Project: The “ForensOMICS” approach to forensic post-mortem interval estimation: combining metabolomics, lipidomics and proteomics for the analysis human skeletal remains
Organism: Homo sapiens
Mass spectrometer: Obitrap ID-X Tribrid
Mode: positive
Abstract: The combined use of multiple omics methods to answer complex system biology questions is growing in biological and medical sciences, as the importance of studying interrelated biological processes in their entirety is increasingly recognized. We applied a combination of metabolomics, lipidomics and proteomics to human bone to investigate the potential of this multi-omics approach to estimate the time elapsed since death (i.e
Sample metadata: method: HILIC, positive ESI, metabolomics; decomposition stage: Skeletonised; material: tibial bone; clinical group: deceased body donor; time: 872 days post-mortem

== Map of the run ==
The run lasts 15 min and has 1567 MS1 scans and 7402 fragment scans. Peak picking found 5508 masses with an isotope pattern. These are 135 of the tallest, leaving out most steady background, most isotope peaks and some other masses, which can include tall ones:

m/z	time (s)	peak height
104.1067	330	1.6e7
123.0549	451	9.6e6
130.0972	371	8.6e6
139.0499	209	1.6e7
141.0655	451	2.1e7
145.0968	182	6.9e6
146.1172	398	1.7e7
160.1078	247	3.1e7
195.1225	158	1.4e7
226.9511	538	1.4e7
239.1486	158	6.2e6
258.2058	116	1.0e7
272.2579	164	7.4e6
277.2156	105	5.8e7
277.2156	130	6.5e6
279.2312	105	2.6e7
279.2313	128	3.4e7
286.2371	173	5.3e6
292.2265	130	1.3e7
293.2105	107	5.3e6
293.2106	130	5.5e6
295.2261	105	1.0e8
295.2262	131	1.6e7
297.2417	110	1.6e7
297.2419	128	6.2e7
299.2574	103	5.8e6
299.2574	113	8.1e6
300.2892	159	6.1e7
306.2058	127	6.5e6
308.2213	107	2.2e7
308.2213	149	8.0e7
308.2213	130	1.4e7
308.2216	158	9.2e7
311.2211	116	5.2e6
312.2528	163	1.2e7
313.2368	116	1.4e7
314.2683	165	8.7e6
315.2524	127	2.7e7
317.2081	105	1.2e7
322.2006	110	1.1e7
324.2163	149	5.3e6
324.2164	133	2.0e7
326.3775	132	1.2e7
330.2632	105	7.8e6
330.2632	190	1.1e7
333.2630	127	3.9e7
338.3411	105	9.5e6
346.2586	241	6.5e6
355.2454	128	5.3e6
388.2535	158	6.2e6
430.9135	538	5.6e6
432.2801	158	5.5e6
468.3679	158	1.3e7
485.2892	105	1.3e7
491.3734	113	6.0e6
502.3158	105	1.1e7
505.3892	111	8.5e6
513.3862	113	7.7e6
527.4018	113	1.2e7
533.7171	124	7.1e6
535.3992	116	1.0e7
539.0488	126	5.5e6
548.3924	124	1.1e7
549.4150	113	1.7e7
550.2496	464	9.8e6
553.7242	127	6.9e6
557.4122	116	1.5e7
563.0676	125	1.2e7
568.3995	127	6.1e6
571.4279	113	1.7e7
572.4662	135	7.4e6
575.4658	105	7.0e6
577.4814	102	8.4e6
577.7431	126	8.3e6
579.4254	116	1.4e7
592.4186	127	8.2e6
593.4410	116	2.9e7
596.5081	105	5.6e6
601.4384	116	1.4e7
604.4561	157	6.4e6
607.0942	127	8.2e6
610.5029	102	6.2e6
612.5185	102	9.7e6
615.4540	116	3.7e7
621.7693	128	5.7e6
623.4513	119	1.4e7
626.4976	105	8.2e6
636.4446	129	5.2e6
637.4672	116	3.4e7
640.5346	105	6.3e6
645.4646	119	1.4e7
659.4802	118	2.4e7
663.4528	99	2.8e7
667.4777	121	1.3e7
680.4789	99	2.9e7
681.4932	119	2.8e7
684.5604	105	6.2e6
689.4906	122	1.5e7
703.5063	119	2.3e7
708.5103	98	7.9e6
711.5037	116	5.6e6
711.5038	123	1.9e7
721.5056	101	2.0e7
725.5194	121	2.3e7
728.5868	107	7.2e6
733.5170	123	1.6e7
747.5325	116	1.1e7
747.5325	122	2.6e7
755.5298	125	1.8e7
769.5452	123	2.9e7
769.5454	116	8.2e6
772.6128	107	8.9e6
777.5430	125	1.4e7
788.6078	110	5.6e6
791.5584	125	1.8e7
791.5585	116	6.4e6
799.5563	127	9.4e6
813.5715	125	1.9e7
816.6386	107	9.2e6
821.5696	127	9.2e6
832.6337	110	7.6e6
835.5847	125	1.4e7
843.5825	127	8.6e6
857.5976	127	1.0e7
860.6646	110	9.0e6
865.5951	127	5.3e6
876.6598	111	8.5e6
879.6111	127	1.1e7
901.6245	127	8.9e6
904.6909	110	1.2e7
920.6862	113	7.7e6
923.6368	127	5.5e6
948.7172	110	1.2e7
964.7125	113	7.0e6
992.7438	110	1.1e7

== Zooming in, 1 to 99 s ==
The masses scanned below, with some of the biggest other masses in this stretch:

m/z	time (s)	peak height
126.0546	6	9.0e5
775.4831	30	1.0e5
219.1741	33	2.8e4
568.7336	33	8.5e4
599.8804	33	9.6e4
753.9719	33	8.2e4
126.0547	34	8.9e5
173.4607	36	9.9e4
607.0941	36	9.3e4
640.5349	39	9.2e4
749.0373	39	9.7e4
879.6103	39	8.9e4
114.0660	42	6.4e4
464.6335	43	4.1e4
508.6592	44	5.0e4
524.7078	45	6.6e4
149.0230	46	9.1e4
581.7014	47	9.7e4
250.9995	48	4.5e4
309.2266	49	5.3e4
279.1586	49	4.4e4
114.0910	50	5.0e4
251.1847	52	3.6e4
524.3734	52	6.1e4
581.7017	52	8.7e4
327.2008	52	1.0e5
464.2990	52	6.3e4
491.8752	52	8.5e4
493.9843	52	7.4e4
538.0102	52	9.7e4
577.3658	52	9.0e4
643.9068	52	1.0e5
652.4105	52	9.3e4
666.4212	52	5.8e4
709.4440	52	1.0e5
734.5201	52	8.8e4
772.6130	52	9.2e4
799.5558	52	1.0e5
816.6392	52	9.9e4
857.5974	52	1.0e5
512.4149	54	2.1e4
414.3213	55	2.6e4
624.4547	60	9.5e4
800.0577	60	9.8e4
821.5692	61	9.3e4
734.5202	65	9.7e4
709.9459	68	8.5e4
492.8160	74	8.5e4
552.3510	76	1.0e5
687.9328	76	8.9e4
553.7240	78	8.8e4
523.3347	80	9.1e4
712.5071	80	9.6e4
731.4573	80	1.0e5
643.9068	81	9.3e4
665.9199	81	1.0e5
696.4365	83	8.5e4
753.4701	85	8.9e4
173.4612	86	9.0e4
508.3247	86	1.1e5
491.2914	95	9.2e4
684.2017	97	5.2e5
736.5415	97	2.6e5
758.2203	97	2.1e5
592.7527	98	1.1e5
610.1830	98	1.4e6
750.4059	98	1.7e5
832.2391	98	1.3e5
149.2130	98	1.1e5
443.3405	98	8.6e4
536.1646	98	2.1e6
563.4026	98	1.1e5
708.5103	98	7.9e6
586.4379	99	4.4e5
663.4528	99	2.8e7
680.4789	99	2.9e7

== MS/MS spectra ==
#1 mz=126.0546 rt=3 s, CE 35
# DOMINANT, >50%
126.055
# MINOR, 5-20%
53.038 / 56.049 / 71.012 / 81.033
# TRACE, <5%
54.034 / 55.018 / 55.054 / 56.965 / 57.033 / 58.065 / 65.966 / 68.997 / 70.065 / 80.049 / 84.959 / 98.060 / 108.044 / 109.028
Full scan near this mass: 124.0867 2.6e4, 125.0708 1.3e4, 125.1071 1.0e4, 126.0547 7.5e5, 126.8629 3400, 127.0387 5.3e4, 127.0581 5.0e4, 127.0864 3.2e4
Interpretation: The ion is C6H8NO2+.
Annotated peaks:
  53.038 = C4H5+ (C2H3NO2 lost)
  54.034 = C3H4N+ (C3H4O2 lost)
  55.018 = C3H3O+ (C3H5NO lost)
  55.054 = C4H7+ (C2HNO2 lost)
  56.049 = C3H6N+ (C3H2O2 lost)
  57.033 = C3H5O+ (C3H3NO lost)
  68.997 = C3HO2+ (C3H7N lost)
  70.065 = C4H8N+ (C2O2 lost)
  71.012 = C3H3O2+ (C3H5N lost)
  80.049 = C5H6N+ (CH2O2 lost)
  81.033 = C5H5O+ (CH3NO lost)
  98.060 = C5H8NO+ (CO lost)
  108.044 = C6H6NO+ (H2O lost)
  109.028 = C6H5O2+ (NH3 lost)
  126.055 = C6H8NO2+ precursor

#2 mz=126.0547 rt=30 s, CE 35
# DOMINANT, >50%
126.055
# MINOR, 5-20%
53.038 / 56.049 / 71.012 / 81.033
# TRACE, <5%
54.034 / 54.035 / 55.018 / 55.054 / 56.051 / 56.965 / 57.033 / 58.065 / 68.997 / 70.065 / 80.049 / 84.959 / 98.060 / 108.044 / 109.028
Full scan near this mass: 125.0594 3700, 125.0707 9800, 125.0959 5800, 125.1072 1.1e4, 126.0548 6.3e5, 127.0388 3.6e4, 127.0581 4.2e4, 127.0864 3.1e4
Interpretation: The ion is C6H8NO2+.
Annotated peaks:
  53.038 = C4H5+ (C2H3NO2 lost)
  54.034 = C3H4N+ (C3H4O2 lost)
  55.018 = C3H3O+ (C3H5NO lost)
  55.054 = C4H7+ (C2HNO2 lost)
  56.049 = C3H6N+ (C3H2O2 lost)
  57.033 = C3H5O+ (C3H3NO lost)
  68.997 = C3HO2+ (C3H7N lost)
  70.065 = C4H8N+ (C2O2 lost)
  71.012 = C3H3O2+ (C3H5N lost)
  80.049 = C5H6N+ (CH2O2 lost)
  81.033 = C5H5O+ (CH3NO lost)
  98.060 = C5H8NO+ (CO lost)
  108.044 = C6H6NO+ (H2O lost)
  109.028 = C6H5O2+ (NH3 lost)
  126.055 = C6H8NO2+ precursor

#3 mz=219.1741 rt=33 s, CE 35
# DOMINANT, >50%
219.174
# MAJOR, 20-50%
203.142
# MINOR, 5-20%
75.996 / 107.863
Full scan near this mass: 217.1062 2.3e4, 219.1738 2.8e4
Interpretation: The ion is C15H23O+.
Annotated peaks:
  203.142 = C14H19O+ (CH4 lost)
  219.174 = C15H23O+ precursor
Possible structures (probability):
  1-tert-butyl-2-methoxy-5-methyl-3-prop-1-en-2-ylbenzene, C=C(C)c1cc(C)cc(C(C)(C)C)c1OC as [M+H]+ (0.06)
  C=C1CCC2C(C3C(C)(O)CCC13O)C2(C)C as [M+H-H2O]+ (0.04)
  C=C(C)C1C2CC(C)(C2=O)C2CCC(C)C12 as [M+H]+ (0.03)
  other (0.87)

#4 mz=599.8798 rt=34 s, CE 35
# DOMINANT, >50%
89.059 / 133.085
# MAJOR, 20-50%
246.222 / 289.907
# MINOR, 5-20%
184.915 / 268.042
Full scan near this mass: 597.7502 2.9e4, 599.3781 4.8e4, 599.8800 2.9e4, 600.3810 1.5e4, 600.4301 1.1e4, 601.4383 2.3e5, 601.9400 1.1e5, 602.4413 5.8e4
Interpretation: No confident formula. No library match. The spectrum may be mixed.

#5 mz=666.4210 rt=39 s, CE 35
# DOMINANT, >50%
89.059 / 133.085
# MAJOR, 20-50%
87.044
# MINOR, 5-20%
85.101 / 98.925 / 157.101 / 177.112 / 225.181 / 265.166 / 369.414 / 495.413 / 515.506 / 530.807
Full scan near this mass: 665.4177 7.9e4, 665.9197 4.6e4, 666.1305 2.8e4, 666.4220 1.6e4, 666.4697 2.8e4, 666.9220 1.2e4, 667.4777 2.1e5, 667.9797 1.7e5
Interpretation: No confident formula. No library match. The spectrum may be mixed.

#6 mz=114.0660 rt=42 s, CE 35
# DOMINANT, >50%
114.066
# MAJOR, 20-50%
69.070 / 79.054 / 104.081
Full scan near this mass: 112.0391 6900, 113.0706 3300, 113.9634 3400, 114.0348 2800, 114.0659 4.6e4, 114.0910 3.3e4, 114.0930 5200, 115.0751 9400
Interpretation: Ion formula probably C4H8N3O+. This scan alone may not settle the call.

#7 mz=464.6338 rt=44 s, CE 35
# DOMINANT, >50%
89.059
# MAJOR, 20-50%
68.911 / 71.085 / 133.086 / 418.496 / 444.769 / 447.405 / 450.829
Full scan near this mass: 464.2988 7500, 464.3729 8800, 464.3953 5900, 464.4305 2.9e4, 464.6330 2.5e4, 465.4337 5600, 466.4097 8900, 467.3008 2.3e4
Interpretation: No confident formula. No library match. The spectrum may be mixed.

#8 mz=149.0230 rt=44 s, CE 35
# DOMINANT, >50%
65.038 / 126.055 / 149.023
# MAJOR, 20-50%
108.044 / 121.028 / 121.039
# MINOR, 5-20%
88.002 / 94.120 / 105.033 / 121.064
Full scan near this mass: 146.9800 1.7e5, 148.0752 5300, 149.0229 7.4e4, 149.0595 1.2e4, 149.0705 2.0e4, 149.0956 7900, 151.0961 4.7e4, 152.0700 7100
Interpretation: The ion is C8H5O3+. May be an in-source fragment.

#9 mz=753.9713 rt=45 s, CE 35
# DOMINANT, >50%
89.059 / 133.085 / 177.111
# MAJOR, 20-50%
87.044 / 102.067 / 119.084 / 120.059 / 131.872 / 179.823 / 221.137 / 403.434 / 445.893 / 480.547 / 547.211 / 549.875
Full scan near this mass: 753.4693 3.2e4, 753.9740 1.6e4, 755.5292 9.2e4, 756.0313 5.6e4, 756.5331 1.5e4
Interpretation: No confident formula. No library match. The spectrum may be mixed.

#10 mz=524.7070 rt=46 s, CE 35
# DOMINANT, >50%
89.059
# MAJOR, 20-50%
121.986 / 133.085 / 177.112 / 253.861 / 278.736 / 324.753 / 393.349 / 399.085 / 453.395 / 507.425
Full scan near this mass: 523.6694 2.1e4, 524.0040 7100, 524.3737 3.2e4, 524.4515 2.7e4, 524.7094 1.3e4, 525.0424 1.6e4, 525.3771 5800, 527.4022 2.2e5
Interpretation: No confident formula. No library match. The spectrum may be mixed.

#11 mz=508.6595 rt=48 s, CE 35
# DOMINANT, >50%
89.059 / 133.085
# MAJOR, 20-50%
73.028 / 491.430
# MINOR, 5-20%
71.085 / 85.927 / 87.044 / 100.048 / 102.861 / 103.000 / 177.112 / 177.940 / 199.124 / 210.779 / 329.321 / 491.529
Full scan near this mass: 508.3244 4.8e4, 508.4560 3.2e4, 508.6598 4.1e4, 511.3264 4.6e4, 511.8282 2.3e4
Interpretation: No confident formula. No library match. The spectrum may be mixed.

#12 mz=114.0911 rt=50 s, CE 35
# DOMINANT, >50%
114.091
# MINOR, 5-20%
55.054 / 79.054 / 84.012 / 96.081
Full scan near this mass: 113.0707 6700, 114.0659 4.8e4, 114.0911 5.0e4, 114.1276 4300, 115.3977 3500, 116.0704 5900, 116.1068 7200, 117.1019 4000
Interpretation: The ion is C6H12NO+. The spectrum may be mixed.
Annotated peaks:
  55.054 = C4H7+ (C2H5NO lost)
  79.054 = C6H7+ (H2O + NH3 lost)
  96.081 = C6H10N+ (H2O lost)
  114.091 = C6H12NO+ precursor

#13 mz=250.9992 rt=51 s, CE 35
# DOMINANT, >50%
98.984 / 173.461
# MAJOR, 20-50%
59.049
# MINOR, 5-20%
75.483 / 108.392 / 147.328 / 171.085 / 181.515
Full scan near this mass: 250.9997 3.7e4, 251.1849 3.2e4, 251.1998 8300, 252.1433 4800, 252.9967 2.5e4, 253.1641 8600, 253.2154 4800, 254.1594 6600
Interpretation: [M+H]+ of C6H13Cl2O4P; best candidate, uncertain: Bis-(1-chloro-2-propyl) phosphate, CC(CCl)OP(=O)(O)OC(C)CCl. This scan alone may not settle the call. The spectrum may be mixed.
Annotated peaks:
  59.049 = C3H7O+
Possible structures for C6H13Cl2O4P [M+H]+ (probability):
  Bis-(1-chloro-2-propyl) phosphate, CC(CCl)OP(=O)(O)OC(C)CCl (0.65)
  other (0.35)

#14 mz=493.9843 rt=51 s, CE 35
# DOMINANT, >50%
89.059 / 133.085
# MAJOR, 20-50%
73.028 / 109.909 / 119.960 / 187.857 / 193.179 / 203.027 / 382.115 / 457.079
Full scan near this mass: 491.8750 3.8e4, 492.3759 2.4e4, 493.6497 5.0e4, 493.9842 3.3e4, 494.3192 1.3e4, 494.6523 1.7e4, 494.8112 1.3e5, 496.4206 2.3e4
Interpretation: No confident formula. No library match. The spectrum may be mixed.

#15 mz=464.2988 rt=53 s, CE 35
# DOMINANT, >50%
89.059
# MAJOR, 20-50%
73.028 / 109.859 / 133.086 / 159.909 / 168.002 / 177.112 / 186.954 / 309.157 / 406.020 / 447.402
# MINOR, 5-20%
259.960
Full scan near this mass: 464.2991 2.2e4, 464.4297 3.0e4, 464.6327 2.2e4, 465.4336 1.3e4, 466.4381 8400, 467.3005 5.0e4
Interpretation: The ion is C26H42NO6+. This scan alone may not settle the call. The spectrum may be mixed.
Annotated peaks:
  73.028 = C3H5O2+
  309.157 = C16H23NO5+•

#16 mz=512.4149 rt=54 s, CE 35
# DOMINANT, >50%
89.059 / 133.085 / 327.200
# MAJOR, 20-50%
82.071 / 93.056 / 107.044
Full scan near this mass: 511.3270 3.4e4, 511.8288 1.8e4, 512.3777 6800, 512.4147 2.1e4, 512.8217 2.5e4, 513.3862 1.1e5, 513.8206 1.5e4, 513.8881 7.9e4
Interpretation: Ion C26H58NO8+, likely [M+NH4]+ of C26H54O8; structure open. Class: Organooxygen compounds.
Annotated peaks:
  89.059 = C4H9O2+
  133.085 = C6H13O3+
  327.200 = C14H31O8+

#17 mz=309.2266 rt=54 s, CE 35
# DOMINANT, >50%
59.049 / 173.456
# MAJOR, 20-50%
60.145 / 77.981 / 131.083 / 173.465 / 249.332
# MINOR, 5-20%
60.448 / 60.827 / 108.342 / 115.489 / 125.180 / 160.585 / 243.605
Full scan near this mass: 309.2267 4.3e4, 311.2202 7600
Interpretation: Ion formula probably C15H33O6+. Some main peaks are unassigned, so the spectrum may be mixed.

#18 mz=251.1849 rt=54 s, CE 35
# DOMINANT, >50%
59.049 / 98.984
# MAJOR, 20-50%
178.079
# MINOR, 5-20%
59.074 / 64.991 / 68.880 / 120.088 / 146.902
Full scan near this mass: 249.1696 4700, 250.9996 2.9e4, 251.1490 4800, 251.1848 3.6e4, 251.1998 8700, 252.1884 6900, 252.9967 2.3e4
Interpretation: Ion formula probably C12H27O5+. This scan alone may not settle the call. Some main peaks are unassigned, so the spectrum may be mixed. The spectrum may be mixed.

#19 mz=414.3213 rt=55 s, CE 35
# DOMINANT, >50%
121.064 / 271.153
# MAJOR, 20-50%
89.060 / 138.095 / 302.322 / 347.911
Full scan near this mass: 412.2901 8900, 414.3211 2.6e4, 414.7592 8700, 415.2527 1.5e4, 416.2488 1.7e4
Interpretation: Ion formula probably C23H44NO5+.
Annotated peaks:
  121.064 = C8H9O+
  271.153 = C14H23O5+

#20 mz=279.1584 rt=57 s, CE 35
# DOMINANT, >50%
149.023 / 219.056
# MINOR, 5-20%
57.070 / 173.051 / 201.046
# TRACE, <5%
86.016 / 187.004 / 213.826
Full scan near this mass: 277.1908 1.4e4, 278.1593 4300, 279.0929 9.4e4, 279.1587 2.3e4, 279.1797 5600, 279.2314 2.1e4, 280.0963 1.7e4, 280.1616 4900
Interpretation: The ion is C16H23O4+. The spectrum may be mixed.

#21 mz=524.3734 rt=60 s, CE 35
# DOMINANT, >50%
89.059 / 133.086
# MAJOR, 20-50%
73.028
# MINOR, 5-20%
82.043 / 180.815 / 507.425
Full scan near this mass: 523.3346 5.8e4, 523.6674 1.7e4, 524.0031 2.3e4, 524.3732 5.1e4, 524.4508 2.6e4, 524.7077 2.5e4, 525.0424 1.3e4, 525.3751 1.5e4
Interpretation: No confident formula. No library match. The spectrum may be mixed.

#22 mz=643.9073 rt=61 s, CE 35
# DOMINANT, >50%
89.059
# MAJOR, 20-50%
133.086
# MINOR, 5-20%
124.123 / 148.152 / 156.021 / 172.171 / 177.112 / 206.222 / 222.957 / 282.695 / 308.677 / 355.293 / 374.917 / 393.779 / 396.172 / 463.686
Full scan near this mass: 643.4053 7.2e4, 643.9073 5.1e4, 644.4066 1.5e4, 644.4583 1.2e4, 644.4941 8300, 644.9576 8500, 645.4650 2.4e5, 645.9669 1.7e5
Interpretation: No confident formula. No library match. The spectrum may be mixed.

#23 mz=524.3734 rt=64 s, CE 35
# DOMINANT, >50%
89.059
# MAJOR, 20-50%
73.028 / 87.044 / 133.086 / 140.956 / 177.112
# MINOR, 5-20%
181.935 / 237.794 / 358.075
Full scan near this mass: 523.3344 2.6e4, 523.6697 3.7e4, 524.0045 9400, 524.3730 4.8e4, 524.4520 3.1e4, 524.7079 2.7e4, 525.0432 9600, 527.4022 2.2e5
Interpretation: No confident formula. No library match. The spectrum may be mixed.

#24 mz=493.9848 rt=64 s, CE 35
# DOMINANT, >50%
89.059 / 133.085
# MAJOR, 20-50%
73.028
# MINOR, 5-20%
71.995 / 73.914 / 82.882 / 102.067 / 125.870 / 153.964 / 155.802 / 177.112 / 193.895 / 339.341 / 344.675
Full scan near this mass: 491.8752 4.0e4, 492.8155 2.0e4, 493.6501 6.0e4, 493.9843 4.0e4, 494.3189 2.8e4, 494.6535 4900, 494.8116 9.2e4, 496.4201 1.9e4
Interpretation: No confident formula. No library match. The spectrum may be mixed.

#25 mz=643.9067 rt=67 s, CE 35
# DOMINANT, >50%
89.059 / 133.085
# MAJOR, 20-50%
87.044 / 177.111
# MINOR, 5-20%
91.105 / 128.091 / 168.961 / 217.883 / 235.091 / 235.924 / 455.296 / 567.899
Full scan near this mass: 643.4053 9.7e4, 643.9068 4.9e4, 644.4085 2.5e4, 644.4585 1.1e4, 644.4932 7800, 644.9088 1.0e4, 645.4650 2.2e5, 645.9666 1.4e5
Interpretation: No confident formula. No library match. The spectrum may be mixed.

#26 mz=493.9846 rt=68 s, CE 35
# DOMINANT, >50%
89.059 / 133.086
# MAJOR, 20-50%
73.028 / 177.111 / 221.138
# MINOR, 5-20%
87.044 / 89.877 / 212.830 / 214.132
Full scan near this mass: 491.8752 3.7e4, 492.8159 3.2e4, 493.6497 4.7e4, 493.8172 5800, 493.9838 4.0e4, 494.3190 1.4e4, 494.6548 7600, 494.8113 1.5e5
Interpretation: No confident formula. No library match. The spectrum may be mixed.

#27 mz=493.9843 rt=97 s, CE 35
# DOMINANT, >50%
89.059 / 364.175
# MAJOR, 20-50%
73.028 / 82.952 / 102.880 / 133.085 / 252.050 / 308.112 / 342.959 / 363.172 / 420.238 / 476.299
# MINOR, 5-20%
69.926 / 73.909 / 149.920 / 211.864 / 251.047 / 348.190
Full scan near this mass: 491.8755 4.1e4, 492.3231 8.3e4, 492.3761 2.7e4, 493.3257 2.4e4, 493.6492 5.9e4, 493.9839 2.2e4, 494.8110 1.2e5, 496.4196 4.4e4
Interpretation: No confident formula. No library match. The spectrum may be mixed.

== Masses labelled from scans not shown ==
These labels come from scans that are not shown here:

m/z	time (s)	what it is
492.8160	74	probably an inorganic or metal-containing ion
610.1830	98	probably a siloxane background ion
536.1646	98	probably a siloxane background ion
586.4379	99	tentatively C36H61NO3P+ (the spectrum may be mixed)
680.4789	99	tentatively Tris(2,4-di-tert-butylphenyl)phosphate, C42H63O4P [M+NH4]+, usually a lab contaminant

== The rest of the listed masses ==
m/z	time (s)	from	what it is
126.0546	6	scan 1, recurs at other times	C6H8NO2+ (perhaps background, or a peak's tail)
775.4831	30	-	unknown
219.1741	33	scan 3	C15H23O+
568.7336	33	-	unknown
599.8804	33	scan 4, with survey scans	probably an isotope peak of 599.3789
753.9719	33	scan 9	unknown
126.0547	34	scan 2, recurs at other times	C6H8NO2+ (perhaps background, or a peak's tail)
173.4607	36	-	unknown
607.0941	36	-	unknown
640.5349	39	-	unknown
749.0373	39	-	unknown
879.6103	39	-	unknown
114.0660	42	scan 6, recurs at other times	tentatively C4H8N3O+ (perhaps background, or a peak's tail)
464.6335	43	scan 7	unknown
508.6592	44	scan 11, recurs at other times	unknown (perhaps background, or a peak's tail)
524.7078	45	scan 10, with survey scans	probably an isotope peak of 524.3734
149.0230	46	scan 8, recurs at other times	probably C8H5O3+ (perhaps background, or a peak's tail)
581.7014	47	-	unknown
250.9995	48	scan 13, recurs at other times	tentatively Bis-(1-chloro-2-propyl) phosphate, C6H13Cl2O4P [M+H]+ (the spectrum may be mixed), usually a lab contaminant (perhaps background, or a peak's tail)
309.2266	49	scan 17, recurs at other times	tentatively C15H33O6+ (the spectrum may be mixed) (perhaps background, or a peak's tail)
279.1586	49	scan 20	probably C16H23O4+ (the spectrum may be mixed)
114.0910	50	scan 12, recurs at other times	C6H12NO+ (the spectrum may be mixed) (perhaps background, or a peak's tail)
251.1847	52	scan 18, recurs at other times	tentatively C12H27O5+ (the spectrum may be mixed) (perhaps background, or a peak's tail)
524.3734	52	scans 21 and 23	unknown
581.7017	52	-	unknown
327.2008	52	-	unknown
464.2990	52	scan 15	probably C26H42NO6+ (the spectrum may be mixed)
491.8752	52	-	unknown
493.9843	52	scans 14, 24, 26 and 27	unknown
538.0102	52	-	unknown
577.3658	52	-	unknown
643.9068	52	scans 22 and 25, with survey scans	probably an isotope peak of 643.4050
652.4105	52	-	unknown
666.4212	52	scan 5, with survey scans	probably an isotope peak of 665.4183
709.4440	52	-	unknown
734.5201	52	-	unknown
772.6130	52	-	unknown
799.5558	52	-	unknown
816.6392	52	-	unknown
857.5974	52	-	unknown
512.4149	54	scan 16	probably C26H54O8 [M+NH4]+
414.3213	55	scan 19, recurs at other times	tentatively C23H44NO5+ (perhaps background, or a peak's tail)
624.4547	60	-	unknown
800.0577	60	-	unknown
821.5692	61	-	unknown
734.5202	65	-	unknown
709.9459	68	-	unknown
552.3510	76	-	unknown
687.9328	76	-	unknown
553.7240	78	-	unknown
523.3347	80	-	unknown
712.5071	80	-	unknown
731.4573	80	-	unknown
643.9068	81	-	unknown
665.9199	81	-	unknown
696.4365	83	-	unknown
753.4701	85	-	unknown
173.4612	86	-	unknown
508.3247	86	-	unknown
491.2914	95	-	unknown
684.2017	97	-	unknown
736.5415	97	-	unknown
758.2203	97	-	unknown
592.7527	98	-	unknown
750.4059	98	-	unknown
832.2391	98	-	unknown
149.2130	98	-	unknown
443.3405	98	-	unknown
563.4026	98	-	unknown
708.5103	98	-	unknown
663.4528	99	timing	probably [M+H]+ of the molecule that gives 680.4789 (tentatively Tris(2,4-di-tert-butylphenyl)phosphate), usually a lab contaminant

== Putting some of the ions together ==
- At 99 s, 2 masses probably come from one molecule, tentatively Tris(2,4-di-tert-butylphenyl)phosphate (C42H63O4P), usually a lab contaminant: 680.4789 [M+NH4]+ and 663.4528 [M+H]+.